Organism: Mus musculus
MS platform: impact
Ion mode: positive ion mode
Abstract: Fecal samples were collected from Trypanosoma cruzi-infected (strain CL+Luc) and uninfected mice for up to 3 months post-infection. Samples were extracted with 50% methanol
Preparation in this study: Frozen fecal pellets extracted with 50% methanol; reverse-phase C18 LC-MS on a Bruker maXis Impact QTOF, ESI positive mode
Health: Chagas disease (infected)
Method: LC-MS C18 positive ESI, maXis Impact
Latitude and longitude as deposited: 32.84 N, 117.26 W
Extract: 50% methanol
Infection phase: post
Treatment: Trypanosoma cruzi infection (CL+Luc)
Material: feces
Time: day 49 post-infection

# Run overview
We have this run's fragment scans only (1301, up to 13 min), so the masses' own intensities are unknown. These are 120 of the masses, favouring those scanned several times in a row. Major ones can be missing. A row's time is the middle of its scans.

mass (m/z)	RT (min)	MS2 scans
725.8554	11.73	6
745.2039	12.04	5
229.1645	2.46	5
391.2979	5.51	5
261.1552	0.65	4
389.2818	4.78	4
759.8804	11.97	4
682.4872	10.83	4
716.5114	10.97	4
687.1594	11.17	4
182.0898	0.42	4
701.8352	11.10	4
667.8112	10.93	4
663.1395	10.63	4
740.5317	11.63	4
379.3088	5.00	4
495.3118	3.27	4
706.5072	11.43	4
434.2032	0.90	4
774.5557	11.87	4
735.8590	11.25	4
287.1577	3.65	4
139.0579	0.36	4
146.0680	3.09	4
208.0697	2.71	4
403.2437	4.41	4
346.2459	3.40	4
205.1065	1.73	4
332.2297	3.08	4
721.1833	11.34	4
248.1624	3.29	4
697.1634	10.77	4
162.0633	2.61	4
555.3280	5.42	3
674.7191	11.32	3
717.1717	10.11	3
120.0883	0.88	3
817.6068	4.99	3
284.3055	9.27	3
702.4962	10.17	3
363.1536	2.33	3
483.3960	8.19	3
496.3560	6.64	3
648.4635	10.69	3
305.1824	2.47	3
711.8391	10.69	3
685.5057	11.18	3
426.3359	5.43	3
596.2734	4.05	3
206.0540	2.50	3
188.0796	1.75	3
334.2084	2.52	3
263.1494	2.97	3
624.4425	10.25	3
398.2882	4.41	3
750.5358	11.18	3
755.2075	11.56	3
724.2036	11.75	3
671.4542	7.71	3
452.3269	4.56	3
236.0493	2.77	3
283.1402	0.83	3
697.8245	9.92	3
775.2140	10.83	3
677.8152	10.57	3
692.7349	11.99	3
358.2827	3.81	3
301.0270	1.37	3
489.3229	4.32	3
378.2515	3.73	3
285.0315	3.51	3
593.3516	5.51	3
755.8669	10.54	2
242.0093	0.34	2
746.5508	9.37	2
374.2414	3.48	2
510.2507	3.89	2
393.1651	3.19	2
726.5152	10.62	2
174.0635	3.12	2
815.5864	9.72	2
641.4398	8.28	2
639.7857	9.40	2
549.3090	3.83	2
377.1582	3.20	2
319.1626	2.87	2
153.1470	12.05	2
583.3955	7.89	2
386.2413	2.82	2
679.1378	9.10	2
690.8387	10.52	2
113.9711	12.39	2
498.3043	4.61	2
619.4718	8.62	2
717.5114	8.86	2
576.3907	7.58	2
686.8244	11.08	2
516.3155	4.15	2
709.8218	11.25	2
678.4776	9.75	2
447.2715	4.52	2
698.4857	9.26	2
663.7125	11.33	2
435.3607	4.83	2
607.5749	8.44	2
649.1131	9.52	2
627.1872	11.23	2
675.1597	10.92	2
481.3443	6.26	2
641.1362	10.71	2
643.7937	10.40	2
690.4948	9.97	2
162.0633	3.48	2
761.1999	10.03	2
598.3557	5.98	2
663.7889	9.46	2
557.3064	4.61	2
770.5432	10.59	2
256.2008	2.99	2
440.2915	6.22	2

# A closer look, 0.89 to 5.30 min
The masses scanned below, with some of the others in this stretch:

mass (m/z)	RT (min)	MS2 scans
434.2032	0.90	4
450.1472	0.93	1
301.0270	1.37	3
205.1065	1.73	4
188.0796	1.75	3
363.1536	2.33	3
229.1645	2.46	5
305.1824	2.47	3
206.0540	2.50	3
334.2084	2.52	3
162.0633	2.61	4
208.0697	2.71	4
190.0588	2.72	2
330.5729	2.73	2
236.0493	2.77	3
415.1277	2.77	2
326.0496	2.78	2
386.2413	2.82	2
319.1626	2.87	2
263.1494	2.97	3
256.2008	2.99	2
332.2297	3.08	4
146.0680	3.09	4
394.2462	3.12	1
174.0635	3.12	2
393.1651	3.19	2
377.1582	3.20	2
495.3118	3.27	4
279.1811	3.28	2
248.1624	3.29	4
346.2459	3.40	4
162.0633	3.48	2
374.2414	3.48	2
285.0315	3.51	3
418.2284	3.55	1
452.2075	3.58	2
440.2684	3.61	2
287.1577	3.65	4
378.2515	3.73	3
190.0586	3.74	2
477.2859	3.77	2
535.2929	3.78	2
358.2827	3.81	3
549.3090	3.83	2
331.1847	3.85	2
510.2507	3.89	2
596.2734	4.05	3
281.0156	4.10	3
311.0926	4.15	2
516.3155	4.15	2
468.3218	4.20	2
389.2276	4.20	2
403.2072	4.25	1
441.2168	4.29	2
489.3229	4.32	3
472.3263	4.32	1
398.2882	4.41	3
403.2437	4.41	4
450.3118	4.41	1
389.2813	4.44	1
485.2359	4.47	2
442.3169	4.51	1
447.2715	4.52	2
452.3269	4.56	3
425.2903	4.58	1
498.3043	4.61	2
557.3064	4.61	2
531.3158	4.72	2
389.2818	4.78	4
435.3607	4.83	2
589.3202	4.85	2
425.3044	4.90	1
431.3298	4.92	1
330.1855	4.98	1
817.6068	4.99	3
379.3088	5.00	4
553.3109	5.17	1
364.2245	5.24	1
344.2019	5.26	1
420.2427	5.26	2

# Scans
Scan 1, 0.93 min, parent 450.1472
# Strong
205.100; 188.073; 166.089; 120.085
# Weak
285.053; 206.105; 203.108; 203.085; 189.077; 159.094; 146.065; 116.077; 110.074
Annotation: No confident formula. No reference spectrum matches.

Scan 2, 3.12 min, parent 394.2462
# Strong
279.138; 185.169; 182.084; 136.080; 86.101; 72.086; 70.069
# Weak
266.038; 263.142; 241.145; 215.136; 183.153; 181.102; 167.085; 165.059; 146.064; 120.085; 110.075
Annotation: No confident formula. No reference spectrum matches.

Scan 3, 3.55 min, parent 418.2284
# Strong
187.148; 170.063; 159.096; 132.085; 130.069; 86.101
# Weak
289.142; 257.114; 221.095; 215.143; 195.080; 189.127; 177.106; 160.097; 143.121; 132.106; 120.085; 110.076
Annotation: Ion formula probably C17H32N5O7+. The call may need more than this one scan.

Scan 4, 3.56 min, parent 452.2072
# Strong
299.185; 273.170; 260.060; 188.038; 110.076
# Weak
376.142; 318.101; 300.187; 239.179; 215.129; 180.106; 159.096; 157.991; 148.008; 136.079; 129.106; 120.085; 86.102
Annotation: Ranked ion formulas (unconfirmed): C18H34N3O8S+, score 0.44; C22H34N3O3S2+, score 0.12. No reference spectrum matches.

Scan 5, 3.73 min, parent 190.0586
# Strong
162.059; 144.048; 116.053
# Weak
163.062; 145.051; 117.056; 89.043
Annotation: Likely aluminium adduct ion: AlC10H11O2+. (p = 0.58)

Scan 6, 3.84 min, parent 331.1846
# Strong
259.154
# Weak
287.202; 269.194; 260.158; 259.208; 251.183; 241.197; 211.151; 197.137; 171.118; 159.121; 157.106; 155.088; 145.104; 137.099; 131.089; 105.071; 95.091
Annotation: Ranked ion formulas (unconfirmed): C19H27N2OS+, score 0.12. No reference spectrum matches.

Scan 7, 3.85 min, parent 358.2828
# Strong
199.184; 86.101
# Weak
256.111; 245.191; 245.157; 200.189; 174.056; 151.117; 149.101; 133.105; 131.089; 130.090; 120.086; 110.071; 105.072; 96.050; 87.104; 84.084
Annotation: No confident formula. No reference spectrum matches.

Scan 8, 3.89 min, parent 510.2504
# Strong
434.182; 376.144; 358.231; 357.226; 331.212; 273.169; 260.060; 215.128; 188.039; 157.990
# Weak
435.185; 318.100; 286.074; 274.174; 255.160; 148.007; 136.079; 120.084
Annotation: Ranked ion formulas (unconfirmed): C26H40NO7S+, score 0.18. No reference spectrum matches.

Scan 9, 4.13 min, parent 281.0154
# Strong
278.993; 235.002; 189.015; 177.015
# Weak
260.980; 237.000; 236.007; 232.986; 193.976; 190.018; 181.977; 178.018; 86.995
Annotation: No confident formula. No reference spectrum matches.

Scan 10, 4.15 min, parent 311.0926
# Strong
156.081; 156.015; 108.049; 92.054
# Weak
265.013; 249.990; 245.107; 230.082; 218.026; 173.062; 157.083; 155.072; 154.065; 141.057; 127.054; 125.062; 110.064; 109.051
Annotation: No confident formula. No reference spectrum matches.

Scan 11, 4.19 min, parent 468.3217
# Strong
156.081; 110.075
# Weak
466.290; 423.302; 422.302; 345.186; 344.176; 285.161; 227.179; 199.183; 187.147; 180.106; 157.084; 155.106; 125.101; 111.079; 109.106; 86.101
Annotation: Tentatively CCC=CCC=CCC=CCC=CCC=CCCCCCC(=O)NC(Cc1ncc[nH]1)C(=O)O or a related isomer (C28H41N3O3, [M+H]+). A better scan would help confirm this. (p = 0.57).
Ranked candidates for C28H41N3O3 [M+H]+:
- CCC=CCC=CCC=CCC=CCC=CCCCCCC(=O)NC(Cc1ncc[nH]1)C(=O)O, p=0.18
- something else, p=0.82
Assigned peaks:
- 156.081 C11H10N+

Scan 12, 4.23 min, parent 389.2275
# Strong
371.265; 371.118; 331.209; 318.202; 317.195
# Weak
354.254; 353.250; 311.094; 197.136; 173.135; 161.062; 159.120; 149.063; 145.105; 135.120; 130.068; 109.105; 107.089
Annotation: Neutral losses: HCl to 353.250. No confident formula. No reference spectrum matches.

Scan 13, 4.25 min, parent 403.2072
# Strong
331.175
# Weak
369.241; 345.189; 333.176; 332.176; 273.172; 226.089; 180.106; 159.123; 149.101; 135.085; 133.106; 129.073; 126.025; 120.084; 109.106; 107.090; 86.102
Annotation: Ranked ion formulas (unconfirmed): C22H31N2O3S+, score 0.20. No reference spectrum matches.

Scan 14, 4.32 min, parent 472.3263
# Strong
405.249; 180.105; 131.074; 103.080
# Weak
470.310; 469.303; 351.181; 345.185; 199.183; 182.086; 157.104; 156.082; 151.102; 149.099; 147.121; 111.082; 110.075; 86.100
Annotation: No confident formula. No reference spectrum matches.

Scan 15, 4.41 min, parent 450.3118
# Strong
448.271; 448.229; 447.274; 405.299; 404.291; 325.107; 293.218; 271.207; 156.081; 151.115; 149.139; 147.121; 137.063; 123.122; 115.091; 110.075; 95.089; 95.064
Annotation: Ion formula probably C28H40N3O2+. This ion alone may not settle the call.

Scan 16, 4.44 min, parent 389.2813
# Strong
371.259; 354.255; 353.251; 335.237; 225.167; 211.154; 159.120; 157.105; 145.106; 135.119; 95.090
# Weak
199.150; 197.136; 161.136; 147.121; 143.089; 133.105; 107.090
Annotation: No confident formula. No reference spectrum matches.

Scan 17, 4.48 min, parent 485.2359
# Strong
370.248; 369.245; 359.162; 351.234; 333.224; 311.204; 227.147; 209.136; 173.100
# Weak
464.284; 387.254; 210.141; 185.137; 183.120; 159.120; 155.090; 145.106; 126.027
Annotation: Ion formula probably C24H38O8P+. Much of the strong signal is not assigned to this ion.

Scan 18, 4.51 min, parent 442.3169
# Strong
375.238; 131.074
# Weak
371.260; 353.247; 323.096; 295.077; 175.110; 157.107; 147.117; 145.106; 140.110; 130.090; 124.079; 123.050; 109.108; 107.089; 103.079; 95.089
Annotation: No confident formula. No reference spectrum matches.

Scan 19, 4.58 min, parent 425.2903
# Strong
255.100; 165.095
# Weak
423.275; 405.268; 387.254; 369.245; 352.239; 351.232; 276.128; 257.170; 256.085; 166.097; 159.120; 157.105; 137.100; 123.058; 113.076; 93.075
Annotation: Ion formula probably C24H41O6+. A better scan would help confirm this. Much of the strong signal is not assigned to this ion.

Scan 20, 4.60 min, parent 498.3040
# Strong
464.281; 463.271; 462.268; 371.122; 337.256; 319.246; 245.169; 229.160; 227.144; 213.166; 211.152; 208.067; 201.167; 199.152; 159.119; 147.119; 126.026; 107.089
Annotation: No confident formula. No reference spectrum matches.

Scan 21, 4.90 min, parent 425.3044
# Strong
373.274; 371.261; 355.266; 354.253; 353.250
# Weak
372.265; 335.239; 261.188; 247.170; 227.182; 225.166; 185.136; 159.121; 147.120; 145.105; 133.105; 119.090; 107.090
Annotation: No confident formula. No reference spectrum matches.

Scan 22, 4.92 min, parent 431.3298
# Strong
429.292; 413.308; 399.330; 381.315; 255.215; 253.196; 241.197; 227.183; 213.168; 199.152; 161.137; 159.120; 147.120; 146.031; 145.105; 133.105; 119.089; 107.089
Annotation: No confident formula. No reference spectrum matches.

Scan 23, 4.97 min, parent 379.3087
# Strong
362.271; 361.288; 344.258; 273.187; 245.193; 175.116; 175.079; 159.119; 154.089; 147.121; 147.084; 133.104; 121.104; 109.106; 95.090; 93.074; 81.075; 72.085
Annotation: No confident formula. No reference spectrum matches.

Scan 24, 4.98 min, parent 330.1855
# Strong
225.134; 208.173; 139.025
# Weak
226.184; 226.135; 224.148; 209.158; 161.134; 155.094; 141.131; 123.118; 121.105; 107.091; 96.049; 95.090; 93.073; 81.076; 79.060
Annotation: No confident formula. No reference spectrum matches.

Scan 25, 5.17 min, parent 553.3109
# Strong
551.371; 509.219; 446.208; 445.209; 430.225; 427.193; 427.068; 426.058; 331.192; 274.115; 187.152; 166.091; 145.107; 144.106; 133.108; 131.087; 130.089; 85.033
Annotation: No confident formula. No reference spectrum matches.

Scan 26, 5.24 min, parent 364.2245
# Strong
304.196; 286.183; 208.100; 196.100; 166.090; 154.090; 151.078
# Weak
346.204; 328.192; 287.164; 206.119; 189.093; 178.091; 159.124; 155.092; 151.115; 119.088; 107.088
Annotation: Ion formula probably C19H30N3O4+. The call may need more than this one scan. Much of the strong signal is not assigned to this ion.

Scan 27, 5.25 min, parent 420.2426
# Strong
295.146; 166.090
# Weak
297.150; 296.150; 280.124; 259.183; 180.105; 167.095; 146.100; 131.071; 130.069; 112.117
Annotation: Ranked ion formulas (unconfirmed): C20H38NO6S+, score 0.12. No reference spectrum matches.

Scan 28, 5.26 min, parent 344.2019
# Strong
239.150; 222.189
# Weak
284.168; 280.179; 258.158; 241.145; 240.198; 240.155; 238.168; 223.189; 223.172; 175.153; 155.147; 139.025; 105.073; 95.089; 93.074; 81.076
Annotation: Ranked ion formulas (unconfirmed): C16H30N3O3S+, score 0.09. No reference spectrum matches.

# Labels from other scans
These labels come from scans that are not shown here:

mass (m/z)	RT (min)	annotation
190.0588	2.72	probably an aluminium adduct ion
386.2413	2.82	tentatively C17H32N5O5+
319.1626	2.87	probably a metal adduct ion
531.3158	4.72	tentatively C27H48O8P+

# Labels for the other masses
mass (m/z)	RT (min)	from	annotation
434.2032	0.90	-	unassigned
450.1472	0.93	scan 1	unassigned
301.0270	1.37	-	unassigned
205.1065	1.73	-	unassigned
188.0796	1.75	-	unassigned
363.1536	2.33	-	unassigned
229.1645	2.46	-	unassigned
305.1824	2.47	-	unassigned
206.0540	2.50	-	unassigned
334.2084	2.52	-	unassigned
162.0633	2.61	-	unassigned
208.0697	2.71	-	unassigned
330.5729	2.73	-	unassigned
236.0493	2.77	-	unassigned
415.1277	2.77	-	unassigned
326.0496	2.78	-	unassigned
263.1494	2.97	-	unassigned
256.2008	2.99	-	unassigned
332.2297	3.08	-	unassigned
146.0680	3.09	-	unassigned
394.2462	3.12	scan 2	unassigned
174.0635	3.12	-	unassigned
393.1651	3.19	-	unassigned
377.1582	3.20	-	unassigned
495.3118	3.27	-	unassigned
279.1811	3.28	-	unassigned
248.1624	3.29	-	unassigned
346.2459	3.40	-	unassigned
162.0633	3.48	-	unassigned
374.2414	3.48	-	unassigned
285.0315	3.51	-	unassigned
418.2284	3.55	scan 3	tentatively C17H32N5O7+
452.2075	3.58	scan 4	unassigned
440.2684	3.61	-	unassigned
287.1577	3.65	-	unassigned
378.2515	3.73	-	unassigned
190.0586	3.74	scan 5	probably an aluminium adduct ion
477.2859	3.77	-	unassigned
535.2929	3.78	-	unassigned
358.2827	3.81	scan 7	unassigned
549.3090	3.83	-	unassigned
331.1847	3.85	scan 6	unassigned
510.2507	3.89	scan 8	unassigned
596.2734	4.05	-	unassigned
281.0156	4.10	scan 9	unassigned
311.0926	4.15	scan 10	unassigned
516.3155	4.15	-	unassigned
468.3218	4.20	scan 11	tentatively CCC=CCC=CCC=CCC=CCC=CCCCCCC(=O)NC(Cc1ncc[nH]1)C(=O)O or an isomer, C28H41N3O3 [M+H]+
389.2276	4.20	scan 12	unassigned
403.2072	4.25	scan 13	unassigned
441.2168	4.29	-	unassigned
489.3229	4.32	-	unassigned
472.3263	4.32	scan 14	unassigned
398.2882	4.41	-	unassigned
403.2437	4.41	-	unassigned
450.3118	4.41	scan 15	tentatively C28H40N3O2+
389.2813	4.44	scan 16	unassigned
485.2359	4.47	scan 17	tentatively C24H38O8P+ (the spectrum may be mixed)
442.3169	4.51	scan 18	unassigned
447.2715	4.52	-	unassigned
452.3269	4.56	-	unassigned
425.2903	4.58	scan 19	tentatively C24H41O6+ (the spectrum may be mixed)
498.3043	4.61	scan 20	unassigned
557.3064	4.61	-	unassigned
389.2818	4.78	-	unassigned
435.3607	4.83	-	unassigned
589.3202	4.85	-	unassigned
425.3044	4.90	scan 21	unassigned
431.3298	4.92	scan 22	unassigned
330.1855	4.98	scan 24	unassigned
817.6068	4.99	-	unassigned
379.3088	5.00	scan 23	unassigned
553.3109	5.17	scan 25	unassigned
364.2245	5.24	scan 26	tentatively C19H30N3O4+ (the spectrum may be mixed)
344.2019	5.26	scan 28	unassigned
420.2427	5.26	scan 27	unassigned